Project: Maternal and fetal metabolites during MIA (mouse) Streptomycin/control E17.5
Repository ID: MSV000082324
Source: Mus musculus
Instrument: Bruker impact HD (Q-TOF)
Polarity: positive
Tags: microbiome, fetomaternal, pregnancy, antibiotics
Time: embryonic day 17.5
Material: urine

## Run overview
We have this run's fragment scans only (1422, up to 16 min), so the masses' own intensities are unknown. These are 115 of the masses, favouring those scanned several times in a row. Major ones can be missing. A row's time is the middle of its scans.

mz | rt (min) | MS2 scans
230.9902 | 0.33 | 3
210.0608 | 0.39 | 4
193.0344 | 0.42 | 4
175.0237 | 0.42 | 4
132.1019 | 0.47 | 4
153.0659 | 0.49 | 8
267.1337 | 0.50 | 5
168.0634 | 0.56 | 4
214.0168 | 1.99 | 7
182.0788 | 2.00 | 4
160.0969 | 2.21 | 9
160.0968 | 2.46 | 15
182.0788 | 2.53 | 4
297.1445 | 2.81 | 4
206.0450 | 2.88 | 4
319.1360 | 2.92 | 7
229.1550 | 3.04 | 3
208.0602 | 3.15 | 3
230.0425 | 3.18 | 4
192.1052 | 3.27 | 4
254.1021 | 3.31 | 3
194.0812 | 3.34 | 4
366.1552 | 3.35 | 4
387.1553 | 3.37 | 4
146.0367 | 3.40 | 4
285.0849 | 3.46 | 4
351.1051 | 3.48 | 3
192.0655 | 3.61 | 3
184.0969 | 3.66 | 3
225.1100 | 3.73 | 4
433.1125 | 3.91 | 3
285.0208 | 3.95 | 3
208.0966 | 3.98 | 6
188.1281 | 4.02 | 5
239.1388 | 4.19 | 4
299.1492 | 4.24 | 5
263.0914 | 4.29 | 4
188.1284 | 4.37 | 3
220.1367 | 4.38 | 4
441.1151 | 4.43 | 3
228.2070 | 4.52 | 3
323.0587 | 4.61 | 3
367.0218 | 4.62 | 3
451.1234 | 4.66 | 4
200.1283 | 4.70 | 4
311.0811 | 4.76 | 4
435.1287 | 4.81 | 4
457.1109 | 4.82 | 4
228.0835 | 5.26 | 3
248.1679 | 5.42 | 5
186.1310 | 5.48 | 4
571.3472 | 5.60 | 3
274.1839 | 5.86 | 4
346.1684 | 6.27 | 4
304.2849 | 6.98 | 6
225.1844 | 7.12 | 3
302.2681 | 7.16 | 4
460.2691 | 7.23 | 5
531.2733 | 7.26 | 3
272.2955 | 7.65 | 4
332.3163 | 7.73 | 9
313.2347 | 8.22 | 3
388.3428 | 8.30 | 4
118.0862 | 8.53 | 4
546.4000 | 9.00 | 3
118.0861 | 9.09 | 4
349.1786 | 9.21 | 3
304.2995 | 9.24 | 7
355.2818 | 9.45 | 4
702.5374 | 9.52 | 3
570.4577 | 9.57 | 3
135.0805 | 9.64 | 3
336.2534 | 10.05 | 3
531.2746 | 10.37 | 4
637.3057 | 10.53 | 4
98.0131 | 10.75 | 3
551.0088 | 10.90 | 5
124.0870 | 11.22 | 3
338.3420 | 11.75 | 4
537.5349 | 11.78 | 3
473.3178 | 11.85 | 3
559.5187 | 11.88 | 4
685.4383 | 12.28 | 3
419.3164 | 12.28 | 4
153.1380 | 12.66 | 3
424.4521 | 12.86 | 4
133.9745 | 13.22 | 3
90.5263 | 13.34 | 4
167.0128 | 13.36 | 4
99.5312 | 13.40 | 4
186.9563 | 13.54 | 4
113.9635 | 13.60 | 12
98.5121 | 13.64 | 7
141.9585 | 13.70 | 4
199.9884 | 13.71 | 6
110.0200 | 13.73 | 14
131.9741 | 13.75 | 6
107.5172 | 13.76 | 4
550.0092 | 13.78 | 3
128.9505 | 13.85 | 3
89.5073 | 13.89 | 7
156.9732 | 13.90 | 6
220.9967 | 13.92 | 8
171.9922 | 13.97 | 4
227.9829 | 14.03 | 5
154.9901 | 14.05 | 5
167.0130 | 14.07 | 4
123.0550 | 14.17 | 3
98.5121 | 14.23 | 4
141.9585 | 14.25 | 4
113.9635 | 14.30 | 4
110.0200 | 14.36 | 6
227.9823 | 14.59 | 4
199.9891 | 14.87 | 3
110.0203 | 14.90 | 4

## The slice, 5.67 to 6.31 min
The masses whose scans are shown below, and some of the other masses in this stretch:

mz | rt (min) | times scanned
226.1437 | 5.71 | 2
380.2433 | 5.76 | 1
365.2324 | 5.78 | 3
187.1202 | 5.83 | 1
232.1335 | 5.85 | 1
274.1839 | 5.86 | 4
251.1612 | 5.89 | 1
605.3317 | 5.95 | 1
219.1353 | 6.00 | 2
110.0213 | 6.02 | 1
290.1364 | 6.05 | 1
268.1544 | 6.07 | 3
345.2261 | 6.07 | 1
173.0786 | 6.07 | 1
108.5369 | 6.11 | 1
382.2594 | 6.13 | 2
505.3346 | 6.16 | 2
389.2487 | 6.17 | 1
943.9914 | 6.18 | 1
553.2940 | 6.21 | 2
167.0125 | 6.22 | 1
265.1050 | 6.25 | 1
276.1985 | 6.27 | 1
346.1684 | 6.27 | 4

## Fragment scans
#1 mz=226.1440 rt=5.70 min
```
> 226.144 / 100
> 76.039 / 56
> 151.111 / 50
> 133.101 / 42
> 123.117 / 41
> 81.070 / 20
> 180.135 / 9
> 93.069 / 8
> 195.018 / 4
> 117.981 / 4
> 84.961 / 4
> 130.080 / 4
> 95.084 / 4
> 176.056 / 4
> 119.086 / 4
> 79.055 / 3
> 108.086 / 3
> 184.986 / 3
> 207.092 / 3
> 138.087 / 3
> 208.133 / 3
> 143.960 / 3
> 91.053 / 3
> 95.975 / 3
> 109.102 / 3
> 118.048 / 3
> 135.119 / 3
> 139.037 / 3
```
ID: Ion formula C12H20NO3+; adduct and structure open. (p = 1.00).
Assigned peaks: 76.039 C2H6NO2+; 79.055 C6H7+; 81.070 C6H9+; 91.053 C7H7+; 93.069 C7H9+; 95.084 C7H11+; 109.102 C8H13+; 119.086 C9H11+; 123.117 C9H15+; 133.101 C10H13+; 151.111 C10H15O+; 208.133 C12H18NO2+; 226.144 C12H20NO3+ (precursor)

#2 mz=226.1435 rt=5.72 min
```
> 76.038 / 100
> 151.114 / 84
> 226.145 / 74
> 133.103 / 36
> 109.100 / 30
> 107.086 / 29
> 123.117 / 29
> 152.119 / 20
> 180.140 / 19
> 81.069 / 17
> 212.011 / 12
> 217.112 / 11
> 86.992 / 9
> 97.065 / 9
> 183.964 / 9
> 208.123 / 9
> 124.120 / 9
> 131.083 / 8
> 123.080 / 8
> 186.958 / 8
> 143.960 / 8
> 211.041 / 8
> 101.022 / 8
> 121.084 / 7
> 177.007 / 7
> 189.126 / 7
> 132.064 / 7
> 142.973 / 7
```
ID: Ion formula C12H20NO3+; adduct and structure open. This scan alone may not settle the call.

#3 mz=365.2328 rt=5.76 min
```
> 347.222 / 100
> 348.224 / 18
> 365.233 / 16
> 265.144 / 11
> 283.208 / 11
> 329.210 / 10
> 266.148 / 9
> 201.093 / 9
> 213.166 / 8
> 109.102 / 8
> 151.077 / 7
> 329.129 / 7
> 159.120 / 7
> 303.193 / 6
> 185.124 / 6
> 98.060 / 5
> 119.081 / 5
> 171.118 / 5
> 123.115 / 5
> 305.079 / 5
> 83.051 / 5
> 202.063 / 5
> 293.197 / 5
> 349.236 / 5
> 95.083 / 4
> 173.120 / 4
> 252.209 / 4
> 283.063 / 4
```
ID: Ion formula C21H33O5+; adduct and structure open. (p = 0.98).
Assigned peaks: 83.051 C5H7O+; 109.102 C8H13+; 171.118 C13H15+; 265.144 C15H21O4+; 283.208 C20H27O+; 329.210 C21H29O3+; 347.222 C21H31O4+; 365.233 C21H33O5+ (precursor)
Candidates for C21H32O5 [M+H]+, with the chance of each: Tetrahydrocortisone, CC12CCC(O)CC1CCC1C2C(=O)CC2(C)C1CCC2(O)C(=O)CO: 0.33; not listed: 0.67

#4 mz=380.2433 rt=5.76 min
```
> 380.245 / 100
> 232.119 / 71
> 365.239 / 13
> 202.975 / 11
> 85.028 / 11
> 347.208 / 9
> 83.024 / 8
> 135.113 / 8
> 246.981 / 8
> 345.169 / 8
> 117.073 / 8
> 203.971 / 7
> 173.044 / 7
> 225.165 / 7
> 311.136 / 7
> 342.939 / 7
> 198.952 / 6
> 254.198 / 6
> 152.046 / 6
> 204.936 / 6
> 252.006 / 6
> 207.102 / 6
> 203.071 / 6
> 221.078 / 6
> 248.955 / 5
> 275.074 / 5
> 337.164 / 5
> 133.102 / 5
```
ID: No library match. Formula: undetermined. Small ions: 133.102 C10H13+, 85.028 C4H5O2+, 83.024 C3H3N2O+.

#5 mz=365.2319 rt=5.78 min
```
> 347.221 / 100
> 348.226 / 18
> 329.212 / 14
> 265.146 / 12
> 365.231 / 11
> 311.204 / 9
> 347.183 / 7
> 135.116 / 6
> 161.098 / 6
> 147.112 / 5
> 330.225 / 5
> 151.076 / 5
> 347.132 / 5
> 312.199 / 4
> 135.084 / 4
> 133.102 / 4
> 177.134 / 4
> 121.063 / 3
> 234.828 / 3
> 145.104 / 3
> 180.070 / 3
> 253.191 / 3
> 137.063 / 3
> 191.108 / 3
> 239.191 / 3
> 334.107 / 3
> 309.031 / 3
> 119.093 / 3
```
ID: [M+H]+ of C21H32O5; a weak lead is Tetrahydrocortisone, CC12CCC(O)CC1CCC1C2C(=O)CC2(C)C1CCC2(O)C(=O)CO or something close to it. (p = 0.55).
Assigned peaks: 135.116 C10H15+; 151.076 C9H11O2+; 329.212 C21H29O3+; 347.221 C21H31O4+; 365.231 C21H33O5+ (precursor)
Candidates for C21H32O5 [M+H]+, with the chance of each: Tetrahydrocortisone, CC12CCC(O)CC1CCC1C2C(=O)CC2(C)C1CCC2(O)C(=O)CO: 0.34; not listed: 0.66

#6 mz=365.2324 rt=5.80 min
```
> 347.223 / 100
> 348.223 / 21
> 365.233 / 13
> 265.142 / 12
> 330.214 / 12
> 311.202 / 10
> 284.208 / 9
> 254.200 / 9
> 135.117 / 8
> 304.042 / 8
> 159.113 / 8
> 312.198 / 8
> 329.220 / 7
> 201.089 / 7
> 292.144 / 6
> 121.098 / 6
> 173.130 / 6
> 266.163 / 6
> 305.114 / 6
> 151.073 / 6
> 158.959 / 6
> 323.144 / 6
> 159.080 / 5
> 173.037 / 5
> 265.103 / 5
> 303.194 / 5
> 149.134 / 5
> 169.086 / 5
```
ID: Ion formula C21H33O5+; adduct and structure open. (p = 0.98).
Assigned peaks: 135.117 C10H15+; 149.134 C11H17+; 159.080 C11H11O+; 169.086 C9H13O3+; 303.194 C19H27O3+; 311.202 C21H27O2+; 347.223 C21H31O4+; 365.233 C21H33O5+ (precursor)
Candidates for C21H32O5 [M+H]+, with the chance of each: Tetrahydrocortisone, CC12CCC(O)CC1CCC1C2C(=O)CC2(C)C1CCC2(O)C(=O)CO: 0.25; not listed: 0.75

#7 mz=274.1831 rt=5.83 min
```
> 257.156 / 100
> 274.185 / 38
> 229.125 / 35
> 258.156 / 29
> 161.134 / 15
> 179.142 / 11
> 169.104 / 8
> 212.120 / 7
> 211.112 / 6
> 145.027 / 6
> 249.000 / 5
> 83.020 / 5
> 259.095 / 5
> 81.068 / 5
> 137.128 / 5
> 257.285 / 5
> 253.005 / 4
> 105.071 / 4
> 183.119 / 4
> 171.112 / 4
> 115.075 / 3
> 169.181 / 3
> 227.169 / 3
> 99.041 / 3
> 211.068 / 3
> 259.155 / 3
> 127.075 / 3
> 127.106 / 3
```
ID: Best ion formula, uncertain: C14H28NO2S+. This scan alone may not settle the call. (p = 0.72).
Assigned peaks: 161.134 C12H17+; 169.104 C10H17S+; 179.142 C12H19O+; 229.125 C12H21O2S+; 257.156 C14H25O2S+; 274.185 C14H28NO2S+ (precursor)

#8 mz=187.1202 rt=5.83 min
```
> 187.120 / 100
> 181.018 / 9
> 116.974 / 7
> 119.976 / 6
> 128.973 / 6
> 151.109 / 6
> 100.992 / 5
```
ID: Best ion formula, uncertain: C10H16N2Na+. This ion alone may not settle the call.

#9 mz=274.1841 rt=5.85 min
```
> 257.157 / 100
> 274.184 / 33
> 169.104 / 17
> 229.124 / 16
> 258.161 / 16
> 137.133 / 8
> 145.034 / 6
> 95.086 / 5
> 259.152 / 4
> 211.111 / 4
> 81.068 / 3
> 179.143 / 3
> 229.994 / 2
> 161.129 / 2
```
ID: Best ion formula, uncertain: C14H28NO2S+. (p = 0.61).
Assigned peaks: 95.086 C7H11+; 137.133 C10H17+; 169.104 C10H17S+; 257.157 C14H25O2S+; 274.184 C14H28NO2S+ (precursor)

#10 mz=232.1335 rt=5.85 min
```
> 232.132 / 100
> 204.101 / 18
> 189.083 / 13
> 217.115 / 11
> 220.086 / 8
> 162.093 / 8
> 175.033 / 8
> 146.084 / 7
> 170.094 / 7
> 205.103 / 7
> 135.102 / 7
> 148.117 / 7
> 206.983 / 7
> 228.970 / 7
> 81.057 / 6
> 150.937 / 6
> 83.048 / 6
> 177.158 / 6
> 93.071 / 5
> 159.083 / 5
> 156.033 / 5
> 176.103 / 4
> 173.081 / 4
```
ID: Ion C14H18NO2+, likely [M+H]+ of C14H17NO2; structure open.

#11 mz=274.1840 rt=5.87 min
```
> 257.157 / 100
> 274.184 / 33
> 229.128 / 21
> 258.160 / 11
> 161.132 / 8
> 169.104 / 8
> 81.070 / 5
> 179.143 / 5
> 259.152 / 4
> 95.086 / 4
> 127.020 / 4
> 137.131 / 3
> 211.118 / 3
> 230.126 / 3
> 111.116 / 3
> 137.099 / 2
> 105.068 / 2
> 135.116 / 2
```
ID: Best ion formula, uncertain: C14H28NO2S+. (p = 0.61).
Assigned peaks: 81.070 C6H9+; 95.086 C7H11+; 161.132 C12H17+; 169.104 C10H17S+; 179.143 C12H19O+; 257.157 C14H25O2S+; 274.184 C14H28NO2S+ (precursor)

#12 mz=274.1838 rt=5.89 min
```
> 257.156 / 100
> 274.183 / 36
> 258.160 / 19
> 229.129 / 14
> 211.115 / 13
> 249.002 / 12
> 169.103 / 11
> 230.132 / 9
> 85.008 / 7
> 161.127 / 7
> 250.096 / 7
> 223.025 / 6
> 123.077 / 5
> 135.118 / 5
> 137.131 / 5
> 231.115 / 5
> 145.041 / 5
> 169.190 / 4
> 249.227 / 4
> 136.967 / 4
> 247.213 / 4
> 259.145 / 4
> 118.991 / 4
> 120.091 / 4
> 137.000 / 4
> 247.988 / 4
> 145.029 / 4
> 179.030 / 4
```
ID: Best ion formula, uncertain: C14H28NO2S+. This scan alone may not settle the call. (p = 0.76).
Assigned peaks: 135.118 C10H15+; 211.115 C12H19OS+; 257.156 C14H25O2S+; 274.183 C14H28NO2S+ (precursor)

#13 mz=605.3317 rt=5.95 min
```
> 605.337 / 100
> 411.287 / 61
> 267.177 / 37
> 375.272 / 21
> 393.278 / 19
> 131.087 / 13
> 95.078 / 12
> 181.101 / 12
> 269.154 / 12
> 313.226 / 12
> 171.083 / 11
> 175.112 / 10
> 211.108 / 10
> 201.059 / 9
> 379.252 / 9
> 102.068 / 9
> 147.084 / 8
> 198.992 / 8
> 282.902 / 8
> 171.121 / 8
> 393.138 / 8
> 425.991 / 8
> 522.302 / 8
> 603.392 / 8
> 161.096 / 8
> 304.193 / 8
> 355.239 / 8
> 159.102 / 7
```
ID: Best ion formula, uncertain: C33H49O10+. (p = 0.65).
Assigned peaks: 131.087 C10H11+; 159.102 C8H15O3+; 161.096 C11H13O+; 175.112 C12H15O+; 181.101 C14H13+; 267.177 C19H23O+; 269.154 C18H21O2+; 379.252 C22H35O5+; 393.278 C27H37O2+; 411.287 C27H39O3+; 605.337 C33H49O10+ (precursor)

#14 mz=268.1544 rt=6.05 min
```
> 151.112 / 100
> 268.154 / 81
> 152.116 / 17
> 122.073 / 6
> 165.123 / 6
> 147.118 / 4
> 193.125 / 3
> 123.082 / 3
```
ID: Best ion formula, uncertain: C14H22NO4+. This scan alone may not settle the call. (p = 0.77).
Assigned peaks: 151.112 C10H15O+; 268.154 C14H22NO4+ (precursor)

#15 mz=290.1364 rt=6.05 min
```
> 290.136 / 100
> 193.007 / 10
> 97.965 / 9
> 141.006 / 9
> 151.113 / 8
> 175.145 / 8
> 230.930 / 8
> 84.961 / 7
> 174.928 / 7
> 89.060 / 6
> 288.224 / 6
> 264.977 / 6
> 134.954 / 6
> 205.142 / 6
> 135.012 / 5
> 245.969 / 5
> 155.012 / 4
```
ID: Best ion formula, uncertain: C14H21NNaO4+. This ion alone may not settle the call.

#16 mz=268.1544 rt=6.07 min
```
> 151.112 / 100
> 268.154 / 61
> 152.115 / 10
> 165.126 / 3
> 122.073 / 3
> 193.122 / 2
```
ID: Best ion formula, uncertain: C14H22NO4+. This scan alone may not settle the call. (p = 0.77).
Assigned peaks: 151.112 C10H15O+; 268.154 C14H22NO4+ (precursor)

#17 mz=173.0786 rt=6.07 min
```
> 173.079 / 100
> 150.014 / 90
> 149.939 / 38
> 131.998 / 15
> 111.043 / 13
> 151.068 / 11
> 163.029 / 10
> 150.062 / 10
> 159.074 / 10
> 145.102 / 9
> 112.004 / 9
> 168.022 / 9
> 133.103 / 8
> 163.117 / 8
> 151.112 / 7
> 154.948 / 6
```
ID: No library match. Formula: undetermined.

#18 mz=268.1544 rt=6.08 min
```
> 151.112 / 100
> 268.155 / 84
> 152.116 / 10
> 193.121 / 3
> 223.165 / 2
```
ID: Best ion formula, uncertain: C14H22NO4+. This scan alone may not settle the call. (p = 0.77).
Assigned peaks: 151.112 C10H15O+; 268.155 C14H22NO4+ (precursor)

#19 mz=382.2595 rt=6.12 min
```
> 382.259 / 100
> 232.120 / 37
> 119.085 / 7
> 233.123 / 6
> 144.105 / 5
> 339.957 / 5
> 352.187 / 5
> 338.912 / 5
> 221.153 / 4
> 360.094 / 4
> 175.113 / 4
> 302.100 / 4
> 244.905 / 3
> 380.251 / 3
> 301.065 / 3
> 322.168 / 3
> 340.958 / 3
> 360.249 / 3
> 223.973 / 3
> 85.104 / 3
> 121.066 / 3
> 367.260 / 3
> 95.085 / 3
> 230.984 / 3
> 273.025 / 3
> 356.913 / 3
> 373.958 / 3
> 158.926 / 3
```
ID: Tentatively the lipid CAR 12:0;O (C19H37NO5, [M+Na]+). This ion alone may not settle the call. (p = 0.63).
Assigned peaks: 95.085 C7H11+; 119.085 C9H11+; 121.066 C8H9O+; 175.113 C12H15O+; 221.153 C12H22NaO2+; 232.120 C10H18NO5+; 382.259 C19H37NNaO5+ (precursor)

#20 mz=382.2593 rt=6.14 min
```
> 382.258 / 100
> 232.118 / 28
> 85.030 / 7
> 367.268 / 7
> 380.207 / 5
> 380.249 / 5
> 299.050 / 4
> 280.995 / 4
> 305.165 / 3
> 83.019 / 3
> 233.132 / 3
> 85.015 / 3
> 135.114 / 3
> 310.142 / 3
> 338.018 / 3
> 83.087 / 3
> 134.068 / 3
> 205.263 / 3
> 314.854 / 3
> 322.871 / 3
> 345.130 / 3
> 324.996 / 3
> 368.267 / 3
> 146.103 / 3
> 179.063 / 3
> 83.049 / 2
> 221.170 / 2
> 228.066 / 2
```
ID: Tentatively the lipid CAR 12:0;O (C19H37NO5, [M+Na]+). This ion alone may not settle the call. (p = 0.54).
Assigned peaks: 83.049 C5H7O+; 83.087 C6H11+; 85.030 C4H5O2+; 232.118 C10H18NO5+; 382.258 C19H37NNaO5+ (precursor)

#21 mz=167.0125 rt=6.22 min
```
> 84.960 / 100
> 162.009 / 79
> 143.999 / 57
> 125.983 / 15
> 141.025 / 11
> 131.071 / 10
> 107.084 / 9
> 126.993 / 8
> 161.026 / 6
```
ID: Reads as calcium adduct ion (CaC5H7N2O2+). This scan alone may not settle the call. (p = 0.78)

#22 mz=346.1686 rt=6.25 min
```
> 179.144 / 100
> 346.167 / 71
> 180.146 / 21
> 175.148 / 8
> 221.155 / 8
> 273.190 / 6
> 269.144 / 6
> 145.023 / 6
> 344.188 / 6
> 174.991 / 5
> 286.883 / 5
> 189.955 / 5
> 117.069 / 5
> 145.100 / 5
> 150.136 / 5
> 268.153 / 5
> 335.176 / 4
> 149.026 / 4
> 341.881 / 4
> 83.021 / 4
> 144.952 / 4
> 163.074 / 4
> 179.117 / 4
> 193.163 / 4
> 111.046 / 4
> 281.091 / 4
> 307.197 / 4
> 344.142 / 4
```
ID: Best ion formula, uncertain: C16H28NO5S+. (p = 0.57).
Assigned peaks: 145.100 C11H13+; 175.148 C13H19+; 179.144 C12H19O+; 221.155 C14H21O2+; 268.153 C14H22NO4+; 269.144 C11H25O5S+; 346.167 C16H28NO5S+ (precursor)

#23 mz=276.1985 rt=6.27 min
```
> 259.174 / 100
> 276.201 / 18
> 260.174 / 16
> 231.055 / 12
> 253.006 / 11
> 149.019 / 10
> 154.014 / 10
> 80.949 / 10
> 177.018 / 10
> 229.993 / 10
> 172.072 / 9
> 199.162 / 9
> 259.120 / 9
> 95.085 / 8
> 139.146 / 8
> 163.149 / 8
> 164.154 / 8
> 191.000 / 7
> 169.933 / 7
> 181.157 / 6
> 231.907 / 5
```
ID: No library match. Formula: undetermined. Small ions: 163.149 C12H19+.

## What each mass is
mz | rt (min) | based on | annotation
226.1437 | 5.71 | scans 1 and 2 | C12H20NO3+
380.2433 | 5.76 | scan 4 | unknown
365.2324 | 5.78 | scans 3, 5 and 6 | tentatively Tetrahydrocortisone or an isomer, C21H32O5 [M+H]+
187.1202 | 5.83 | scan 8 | tentatively C10H16N2Na+
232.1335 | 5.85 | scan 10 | probably C14H17NO2 [M+H]+
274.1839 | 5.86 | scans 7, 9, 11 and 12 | tentatively C14H28NO2S+
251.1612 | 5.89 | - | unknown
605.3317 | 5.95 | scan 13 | tentatively C33H49O10+
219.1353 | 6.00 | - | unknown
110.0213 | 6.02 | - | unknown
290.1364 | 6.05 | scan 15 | tentatively C14H21NNaO4+
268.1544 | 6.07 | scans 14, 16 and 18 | tentatively C14H22NO4+
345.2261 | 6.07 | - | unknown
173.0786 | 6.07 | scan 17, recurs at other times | unknown (perhaps background, or a peak's tail)
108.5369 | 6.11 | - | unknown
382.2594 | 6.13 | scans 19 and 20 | tentatively CAR 12:0;O, C19H37NO5 [M+Na]+
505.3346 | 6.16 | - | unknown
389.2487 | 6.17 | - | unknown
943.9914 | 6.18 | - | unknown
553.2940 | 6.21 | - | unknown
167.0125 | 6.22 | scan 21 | probably a calcium adduct ion
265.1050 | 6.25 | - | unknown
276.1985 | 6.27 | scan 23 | unknown
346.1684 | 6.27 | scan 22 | tentatively C16H28NO5S+